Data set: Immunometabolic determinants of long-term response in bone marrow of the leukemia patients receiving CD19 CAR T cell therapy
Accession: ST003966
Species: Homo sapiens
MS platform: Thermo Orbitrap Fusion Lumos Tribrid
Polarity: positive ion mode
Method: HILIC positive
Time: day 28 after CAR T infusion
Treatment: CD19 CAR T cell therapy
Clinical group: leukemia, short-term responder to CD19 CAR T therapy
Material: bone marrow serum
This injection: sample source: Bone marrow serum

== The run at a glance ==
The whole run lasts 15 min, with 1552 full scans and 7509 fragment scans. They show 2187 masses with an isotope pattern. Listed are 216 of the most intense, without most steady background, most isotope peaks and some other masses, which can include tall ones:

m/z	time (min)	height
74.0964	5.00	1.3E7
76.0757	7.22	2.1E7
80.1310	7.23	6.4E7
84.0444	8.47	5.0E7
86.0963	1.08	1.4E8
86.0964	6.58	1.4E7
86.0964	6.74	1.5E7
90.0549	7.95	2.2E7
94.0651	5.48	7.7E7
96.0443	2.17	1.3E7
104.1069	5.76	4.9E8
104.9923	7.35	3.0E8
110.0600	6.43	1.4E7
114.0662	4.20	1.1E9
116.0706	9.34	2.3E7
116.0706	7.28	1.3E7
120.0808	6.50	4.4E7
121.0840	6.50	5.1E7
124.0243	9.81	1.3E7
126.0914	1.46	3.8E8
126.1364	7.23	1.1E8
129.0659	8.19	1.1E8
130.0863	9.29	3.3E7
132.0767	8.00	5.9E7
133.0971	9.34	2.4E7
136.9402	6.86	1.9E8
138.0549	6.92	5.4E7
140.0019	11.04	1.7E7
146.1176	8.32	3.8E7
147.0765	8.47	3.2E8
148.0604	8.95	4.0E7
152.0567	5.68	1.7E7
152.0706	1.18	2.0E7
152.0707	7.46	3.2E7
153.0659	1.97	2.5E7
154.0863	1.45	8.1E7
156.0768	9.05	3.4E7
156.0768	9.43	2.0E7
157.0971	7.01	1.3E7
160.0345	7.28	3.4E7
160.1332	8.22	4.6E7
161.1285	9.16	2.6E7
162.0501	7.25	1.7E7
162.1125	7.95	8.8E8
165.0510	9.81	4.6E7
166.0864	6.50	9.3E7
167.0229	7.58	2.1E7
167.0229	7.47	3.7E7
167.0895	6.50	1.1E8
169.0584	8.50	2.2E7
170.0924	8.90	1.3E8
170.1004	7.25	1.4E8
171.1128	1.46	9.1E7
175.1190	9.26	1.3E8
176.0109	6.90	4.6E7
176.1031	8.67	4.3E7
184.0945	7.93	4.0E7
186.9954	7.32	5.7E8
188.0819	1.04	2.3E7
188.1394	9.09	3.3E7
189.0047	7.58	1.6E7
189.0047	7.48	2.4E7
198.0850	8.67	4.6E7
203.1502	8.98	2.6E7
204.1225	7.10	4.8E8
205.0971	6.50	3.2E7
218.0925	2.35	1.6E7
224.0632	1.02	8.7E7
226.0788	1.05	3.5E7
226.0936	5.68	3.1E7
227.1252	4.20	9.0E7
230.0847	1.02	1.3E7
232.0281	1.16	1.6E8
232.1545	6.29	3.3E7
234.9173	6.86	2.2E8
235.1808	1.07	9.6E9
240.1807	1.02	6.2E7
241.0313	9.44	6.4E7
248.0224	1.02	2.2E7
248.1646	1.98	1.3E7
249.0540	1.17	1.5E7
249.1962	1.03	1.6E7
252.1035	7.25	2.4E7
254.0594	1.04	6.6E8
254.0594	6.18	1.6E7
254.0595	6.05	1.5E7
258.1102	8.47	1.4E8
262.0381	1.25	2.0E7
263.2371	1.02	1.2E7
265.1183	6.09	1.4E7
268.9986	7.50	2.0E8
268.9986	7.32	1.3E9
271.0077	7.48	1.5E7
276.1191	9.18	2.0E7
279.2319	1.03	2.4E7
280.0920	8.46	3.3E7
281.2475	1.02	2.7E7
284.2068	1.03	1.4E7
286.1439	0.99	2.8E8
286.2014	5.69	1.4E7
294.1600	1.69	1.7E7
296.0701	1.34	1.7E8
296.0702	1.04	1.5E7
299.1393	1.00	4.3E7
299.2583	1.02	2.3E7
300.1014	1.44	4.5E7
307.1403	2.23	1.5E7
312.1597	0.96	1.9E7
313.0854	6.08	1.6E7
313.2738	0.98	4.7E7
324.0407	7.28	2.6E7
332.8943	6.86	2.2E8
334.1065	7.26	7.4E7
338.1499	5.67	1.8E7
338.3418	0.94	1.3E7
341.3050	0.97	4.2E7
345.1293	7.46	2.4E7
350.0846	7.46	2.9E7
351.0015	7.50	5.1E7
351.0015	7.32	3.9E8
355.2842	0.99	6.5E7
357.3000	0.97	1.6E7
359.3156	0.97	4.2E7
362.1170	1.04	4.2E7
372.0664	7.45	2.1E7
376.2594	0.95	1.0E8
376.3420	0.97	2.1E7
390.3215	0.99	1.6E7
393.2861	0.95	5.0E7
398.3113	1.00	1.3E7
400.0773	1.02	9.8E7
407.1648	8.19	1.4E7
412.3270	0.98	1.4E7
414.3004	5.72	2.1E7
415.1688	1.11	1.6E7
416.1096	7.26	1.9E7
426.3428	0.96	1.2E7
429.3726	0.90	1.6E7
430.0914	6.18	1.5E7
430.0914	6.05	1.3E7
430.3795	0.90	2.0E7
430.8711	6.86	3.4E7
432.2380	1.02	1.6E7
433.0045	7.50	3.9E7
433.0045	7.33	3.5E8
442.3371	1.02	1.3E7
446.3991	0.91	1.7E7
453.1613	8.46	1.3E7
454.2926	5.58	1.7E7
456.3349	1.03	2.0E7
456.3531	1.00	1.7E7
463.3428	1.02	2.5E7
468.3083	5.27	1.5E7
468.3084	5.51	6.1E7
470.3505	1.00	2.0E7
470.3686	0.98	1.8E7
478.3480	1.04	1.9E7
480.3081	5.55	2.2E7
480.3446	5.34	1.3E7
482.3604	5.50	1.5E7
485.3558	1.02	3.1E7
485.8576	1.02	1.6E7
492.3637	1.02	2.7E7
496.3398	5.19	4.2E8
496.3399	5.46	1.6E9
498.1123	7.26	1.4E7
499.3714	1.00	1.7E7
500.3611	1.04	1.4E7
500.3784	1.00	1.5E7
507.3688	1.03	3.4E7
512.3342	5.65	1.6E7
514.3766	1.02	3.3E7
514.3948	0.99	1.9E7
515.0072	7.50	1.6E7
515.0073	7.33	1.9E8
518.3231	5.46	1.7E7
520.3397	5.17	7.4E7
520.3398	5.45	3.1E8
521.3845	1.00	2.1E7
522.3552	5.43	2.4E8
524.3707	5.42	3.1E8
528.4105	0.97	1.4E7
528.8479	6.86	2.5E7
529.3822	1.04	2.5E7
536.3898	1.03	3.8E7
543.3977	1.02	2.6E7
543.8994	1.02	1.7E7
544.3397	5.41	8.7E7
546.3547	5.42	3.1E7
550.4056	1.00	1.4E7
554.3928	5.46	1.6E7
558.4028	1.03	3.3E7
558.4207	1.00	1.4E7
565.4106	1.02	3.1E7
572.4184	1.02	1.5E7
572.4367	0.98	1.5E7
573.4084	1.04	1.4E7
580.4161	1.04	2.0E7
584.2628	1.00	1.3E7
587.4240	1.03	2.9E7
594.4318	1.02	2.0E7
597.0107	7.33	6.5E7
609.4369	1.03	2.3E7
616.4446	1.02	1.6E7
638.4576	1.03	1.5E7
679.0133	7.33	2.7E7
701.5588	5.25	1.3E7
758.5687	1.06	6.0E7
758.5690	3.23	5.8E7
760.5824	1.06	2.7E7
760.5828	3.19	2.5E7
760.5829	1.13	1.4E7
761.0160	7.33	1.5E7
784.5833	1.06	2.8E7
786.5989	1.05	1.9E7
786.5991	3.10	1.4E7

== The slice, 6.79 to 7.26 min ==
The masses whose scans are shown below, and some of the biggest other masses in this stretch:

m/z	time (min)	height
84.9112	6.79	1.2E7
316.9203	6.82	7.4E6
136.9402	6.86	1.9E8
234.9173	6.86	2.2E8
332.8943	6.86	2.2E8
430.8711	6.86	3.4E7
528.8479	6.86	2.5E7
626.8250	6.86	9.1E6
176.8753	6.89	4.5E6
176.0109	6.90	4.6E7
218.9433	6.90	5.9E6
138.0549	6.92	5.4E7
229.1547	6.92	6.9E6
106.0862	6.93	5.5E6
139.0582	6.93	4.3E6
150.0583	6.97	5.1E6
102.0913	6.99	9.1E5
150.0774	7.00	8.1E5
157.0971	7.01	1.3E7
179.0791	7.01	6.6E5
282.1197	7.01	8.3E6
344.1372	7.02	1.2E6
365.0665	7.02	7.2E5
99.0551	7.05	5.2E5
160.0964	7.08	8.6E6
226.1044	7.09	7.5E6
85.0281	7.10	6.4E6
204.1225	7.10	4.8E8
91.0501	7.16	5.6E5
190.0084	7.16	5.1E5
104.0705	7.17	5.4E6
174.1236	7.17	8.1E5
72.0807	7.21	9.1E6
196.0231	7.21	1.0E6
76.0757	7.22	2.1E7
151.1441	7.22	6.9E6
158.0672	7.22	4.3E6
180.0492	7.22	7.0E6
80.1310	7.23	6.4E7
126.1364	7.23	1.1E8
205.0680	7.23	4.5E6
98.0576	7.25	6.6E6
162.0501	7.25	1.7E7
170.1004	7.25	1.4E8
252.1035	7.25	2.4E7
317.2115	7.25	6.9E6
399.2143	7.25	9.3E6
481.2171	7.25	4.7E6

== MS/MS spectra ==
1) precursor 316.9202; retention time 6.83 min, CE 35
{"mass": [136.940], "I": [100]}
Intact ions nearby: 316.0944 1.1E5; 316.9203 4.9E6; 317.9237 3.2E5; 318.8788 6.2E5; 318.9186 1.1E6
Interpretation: Probably not a sample metabolite as such: salt cluster ion, C4H9O8PNaK2+.

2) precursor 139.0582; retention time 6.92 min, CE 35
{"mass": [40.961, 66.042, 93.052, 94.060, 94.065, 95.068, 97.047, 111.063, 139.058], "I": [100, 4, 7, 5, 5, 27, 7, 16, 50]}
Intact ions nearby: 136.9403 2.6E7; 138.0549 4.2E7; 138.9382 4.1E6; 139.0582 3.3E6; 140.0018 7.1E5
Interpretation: Ion formula C7H8NO2+; adduct and structure open. What was isolated is the M+1 isotope of that ion. The spectrum may be mixed.

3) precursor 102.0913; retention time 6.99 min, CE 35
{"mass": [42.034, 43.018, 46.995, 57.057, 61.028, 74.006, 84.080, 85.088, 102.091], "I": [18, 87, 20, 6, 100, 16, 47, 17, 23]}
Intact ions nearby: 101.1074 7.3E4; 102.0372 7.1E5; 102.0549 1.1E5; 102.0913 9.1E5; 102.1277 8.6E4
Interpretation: Ion formula C5H12NO+; adduct and structure open. The spectrum may be mixed.
Peaks: 102.091 precursor; 84.080 C5H10N+ (H2O lost); 43.018 C2H3O+ (C3H9N lost); 42.034 C2H4N+ (C3H8O lost)

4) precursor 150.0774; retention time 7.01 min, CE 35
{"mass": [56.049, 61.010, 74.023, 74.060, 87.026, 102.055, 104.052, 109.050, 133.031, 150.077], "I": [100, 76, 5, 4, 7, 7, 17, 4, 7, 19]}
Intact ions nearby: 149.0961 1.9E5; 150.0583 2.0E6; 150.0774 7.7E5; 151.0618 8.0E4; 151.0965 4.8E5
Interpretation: Ion formula C6H8N5+; adduct and structure open. Possibly formed in the source.
Peaks: 150.077 precursor; 109.050 C4H5N4+ (C2H3N lost); 56.049 C3H6N+ (C3H2N4 lost)

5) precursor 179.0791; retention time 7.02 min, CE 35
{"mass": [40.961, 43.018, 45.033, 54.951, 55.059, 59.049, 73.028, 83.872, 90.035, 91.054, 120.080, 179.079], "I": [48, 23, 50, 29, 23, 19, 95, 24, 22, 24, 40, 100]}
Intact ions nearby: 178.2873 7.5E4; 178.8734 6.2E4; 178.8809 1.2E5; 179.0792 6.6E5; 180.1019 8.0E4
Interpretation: Ion formula C7H12N2NaO2+; adduct and structure open. Another ion of the same compound would help confirm this.
Peaks: 179.079 precursor; 91.054 C7H7+; 73.028 C3H5O2+; 59.049 C3H7O+; 45.033 C2H5O+; 43.018 C2H3O+

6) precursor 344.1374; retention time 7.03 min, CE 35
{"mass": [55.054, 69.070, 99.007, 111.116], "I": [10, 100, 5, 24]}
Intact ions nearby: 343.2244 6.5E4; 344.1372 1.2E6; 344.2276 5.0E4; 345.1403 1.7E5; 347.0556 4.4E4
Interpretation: The ion is best explained as C12H26NO8S+.
Peaks: 111.116 C8H15+; 99.007 C4H3O3+; 69.070 C5H9+; 55.054 C4H7+

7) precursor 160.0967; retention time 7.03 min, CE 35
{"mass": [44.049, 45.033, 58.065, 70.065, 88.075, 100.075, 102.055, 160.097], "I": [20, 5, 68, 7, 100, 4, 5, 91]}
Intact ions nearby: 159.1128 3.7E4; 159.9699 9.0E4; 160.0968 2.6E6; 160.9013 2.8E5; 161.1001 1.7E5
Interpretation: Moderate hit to Betonicine, C[N+]1(C)CC(O)CC1C(=O)[O-]; C7H13NO3 as [M+H]+. The formula is firmer than the structure.
Peaks: 160.097 precursor; 88.075 C4H10NO+ (C3H4O2 lost); 58.065 C3H8N+; 45.033 C2H5O+

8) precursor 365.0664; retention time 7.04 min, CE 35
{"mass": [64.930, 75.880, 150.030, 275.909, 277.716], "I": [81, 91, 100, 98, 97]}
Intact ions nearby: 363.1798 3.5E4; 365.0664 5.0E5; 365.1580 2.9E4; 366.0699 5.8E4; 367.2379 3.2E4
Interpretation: Likely inorganic or metal-containing ion.

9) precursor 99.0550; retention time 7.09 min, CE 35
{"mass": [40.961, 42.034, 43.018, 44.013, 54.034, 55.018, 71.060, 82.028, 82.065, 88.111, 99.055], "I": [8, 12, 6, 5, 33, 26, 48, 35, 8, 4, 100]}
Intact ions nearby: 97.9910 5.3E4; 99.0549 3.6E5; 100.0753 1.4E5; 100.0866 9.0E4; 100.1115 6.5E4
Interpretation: Ion formula C4H7N2O+; adduct and structure open.
Peaks: 99.055 precursor; 82.028 C4H4NO+ (NH3 lost); 71.060 C3H7N2+ (CO lost); 55.018 C3H3O+ (CH4N2 lost); 54.034 C3H4N+ (CH3NO lost); 44.013 CH2NO+ (C3H5N lost); 43.018 C2H3O+ (C2H4N2 lost); 42.034 C2H4N+ (C2H3NO lost)

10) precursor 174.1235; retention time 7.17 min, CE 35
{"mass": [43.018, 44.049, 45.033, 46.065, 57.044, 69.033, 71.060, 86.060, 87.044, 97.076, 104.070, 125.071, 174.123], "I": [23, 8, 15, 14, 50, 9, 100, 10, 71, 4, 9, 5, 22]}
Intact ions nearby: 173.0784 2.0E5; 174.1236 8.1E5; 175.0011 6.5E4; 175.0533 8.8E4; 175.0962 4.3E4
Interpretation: C7H16N3O2+; most likely C7H15N3O2 as [M+H]+. No structure assigned. Class: Carboxylic acids and derivatives.
Peaks: 174.123 precursor; 125.071 C6H9N2O+; 104.070 C4H10NO2+ (C3H6N2 lost); 97.076 C5H9N2+ (C2H7NO2 lost); 87.044 C4H7O2+ (C3H9N3 lost); 86.060 C4H8NO+ (C3H8N2O lost); 71.060 C3H7N2+; 69.033 C4H5O+; 57.044 C2H5N2+; 46.065 C2H8N+; 45.033 C2H5O+; 44.049 C2H6N+; 43.018 C2H3O+
Chance of each structure for C7H15N3O2 [M+H]+: 0.21 CN=C(NC)NCCCC(=O)O (in silico); 0.79 other

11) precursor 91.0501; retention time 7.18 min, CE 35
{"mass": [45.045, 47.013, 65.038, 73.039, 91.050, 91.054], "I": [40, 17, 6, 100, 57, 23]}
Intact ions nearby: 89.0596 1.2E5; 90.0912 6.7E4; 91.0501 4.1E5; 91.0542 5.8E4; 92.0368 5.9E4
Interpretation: C2H7N2O2+; most likely C2H6N2O2 as [M+H]+. No structure assigned.
Peaks: 91.050 precursor; 73.039 C2H5N2O+ (H2O lost); 47.013 CH3O2+ (CH4N2 lost)
Chance of each structure for C2H6N2O2 [M+H]+: 0.10 2-hydrazinylacetic acid, NNCC(=O)O; 0.04 2,2-dihydroxyethanimidamide, N=C(N)C(O)O; 0.86 other

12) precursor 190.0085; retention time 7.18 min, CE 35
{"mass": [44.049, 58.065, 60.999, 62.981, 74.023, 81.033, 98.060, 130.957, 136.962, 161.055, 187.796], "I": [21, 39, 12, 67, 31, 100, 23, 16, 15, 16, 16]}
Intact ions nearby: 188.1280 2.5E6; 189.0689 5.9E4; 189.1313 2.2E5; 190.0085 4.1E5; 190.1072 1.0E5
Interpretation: No formula scored well. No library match.

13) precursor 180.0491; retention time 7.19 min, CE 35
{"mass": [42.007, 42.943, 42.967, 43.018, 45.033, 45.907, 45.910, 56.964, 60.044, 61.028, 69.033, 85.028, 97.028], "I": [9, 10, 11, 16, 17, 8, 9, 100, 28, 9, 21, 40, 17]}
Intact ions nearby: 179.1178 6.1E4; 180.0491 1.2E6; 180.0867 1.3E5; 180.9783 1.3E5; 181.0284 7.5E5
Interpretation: Ion formula C4H7N5NaO2+; adduct and structure open. Another ion of the same compound would help confirm this.

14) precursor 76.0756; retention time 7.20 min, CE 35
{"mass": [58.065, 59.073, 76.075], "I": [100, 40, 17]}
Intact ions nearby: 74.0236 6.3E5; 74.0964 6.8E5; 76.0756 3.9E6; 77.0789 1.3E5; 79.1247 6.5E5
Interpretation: Ion formula C3H10NO+; adduct and structure open. Class: Organonitrogen compounds. Possibly formed in the source.
Peaks: 76.075 precursor; 58.065 C3H8N+ (H2O lost)

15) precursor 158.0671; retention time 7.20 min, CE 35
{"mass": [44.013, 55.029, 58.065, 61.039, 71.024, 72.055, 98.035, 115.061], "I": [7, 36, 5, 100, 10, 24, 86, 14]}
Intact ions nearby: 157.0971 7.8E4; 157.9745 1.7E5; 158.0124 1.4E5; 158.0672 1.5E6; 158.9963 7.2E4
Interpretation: Appears at about the same time as scan 13, and together they fit one molecule, C4H7N5O2, as [M+Na]+ there and [M+H]+ here. That would make the ion C4H8N5O2+.
Peaks: 98.035 C3H4N3O+ (CH4N2O lost); 71.024 C2H3N2O+ (C2H5N3O lost); 55.029 C2H3N2+; 44.013 CH2NO+
Chance of each structure for C4H7N5O2 [M+H]+: 0.10 NC(=O)NC1N=CNC(=O)N1 (in silico); 0.04 NC(=O)NC1NC(=O)N=C1N (in silico); 0.03 O=C1NNC2NC(=O)NC2N1 (in silico); 0.83 other

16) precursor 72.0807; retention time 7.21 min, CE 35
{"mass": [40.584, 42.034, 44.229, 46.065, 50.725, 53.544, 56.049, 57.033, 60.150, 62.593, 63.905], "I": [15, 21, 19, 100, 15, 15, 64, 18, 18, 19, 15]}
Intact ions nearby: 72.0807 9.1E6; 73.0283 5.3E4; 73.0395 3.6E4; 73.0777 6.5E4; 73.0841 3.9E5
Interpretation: Ion formula C4H10N+; adduct and structure open. Class: Organonitrogen compounds. Possibly formed in the source.
Peaks: 56.049 C3H6N+ (CH4 lost); 46.065 C2H8N+ (C2H2 lost); 42.034 C2H4N+ (C2H6 lost)

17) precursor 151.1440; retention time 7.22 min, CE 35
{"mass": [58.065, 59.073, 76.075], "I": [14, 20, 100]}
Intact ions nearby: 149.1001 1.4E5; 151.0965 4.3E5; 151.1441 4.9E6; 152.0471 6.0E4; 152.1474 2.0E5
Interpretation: Ion formula C6H19N2O2+; adduct and structure open. Class: Organonitrogen compounds.
Peaks: 76.075 C3H10NO+ (C3H9NO lost); 58.065 C3H8N+

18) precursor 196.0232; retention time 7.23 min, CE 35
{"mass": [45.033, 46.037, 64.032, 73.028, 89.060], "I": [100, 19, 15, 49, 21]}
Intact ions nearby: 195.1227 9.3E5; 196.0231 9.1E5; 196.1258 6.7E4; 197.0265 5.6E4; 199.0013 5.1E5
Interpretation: Comes out with scan 15, and the two masses fit one molecule, C4H7N5O2, as [M+H]+ there and [M+K]+ here. That would make the ion C4H7KN5O2+.

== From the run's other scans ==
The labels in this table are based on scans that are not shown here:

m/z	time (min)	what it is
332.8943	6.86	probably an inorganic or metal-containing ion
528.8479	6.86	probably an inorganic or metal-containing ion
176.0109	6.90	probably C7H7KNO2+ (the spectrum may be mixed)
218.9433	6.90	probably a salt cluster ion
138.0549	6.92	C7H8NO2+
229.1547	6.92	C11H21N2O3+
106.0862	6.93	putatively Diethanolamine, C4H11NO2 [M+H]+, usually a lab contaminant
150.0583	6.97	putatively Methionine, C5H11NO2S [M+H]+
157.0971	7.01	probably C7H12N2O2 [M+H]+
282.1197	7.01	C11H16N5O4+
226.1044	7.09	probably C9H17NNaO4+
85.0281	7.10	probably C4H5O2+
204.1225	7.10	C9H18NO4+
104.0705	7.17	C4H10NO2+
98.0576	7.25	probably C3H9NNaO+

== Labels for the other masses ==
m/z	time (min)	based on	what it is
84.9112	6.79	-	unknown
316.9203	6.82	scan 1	probably a salt cluster ion
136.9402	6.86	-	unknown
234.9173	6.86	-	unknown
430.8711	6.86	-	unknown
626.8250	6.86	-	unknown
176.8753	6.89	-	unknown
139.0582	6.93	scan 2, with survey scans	probably an isotope peak of 138.0549
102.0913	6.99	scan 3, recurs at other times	C5H12NO+ (the spectrum may be mixed) (perhaps background, or a peak's tail)
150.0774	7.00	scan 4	probably C6H8N5+
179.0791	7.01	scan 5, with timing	probably [M+Na]+ of the molecule that gives 157.0971 (C7H12N2O2)
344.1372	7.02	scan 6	C12H26NO8S+
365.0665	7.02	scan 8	probably an inorganic or metal-containing ion
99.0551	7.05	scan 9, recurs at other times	C4H7N2O+ (perhaps background, or a peak's tail)
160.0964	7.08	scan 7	tentatively Betonicine or an isomer, C7H13NO3 [M+H]+
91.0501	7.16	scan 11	probably C2H6N2O2 [M+H]+
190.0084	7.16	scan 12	unknown
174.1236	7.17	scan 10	probably C7H15N3O2 [M+H]+
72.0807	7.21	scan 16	C4H10N+
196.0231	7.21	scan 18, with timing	probably [M+K]+ of the molecule that gives 158.0672 (C4H7N5O2)
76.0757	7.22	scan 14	C3H10NO+
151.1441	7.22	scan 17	C6H19N2O2+
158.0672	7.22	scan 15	probably C4H7N5O2 [M+H]+
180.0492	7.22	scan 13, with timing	probably [M+Na]+ of the molecule that gives 158.0672 (C4H7N5O2)
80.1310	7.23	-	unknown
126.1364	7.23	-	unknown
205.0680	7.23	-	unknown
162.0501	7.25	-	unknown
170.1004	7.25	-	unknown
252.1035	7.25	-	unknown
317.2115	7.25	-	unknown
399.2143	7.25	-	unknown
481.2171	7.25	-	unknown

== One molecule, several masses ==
- At 7.01 min, 2 masses probably come from one molecule, C7H12N2O2: 157.0971 [M+H]+ and 179.0791 [M+Na]+.
- At 7.22 min, 3 masses probably come from one molecule, C4H7N5O2: 158.0672 [M+H]+, 180.0492 [M+Na]+ and 196.0231 [M+K]+.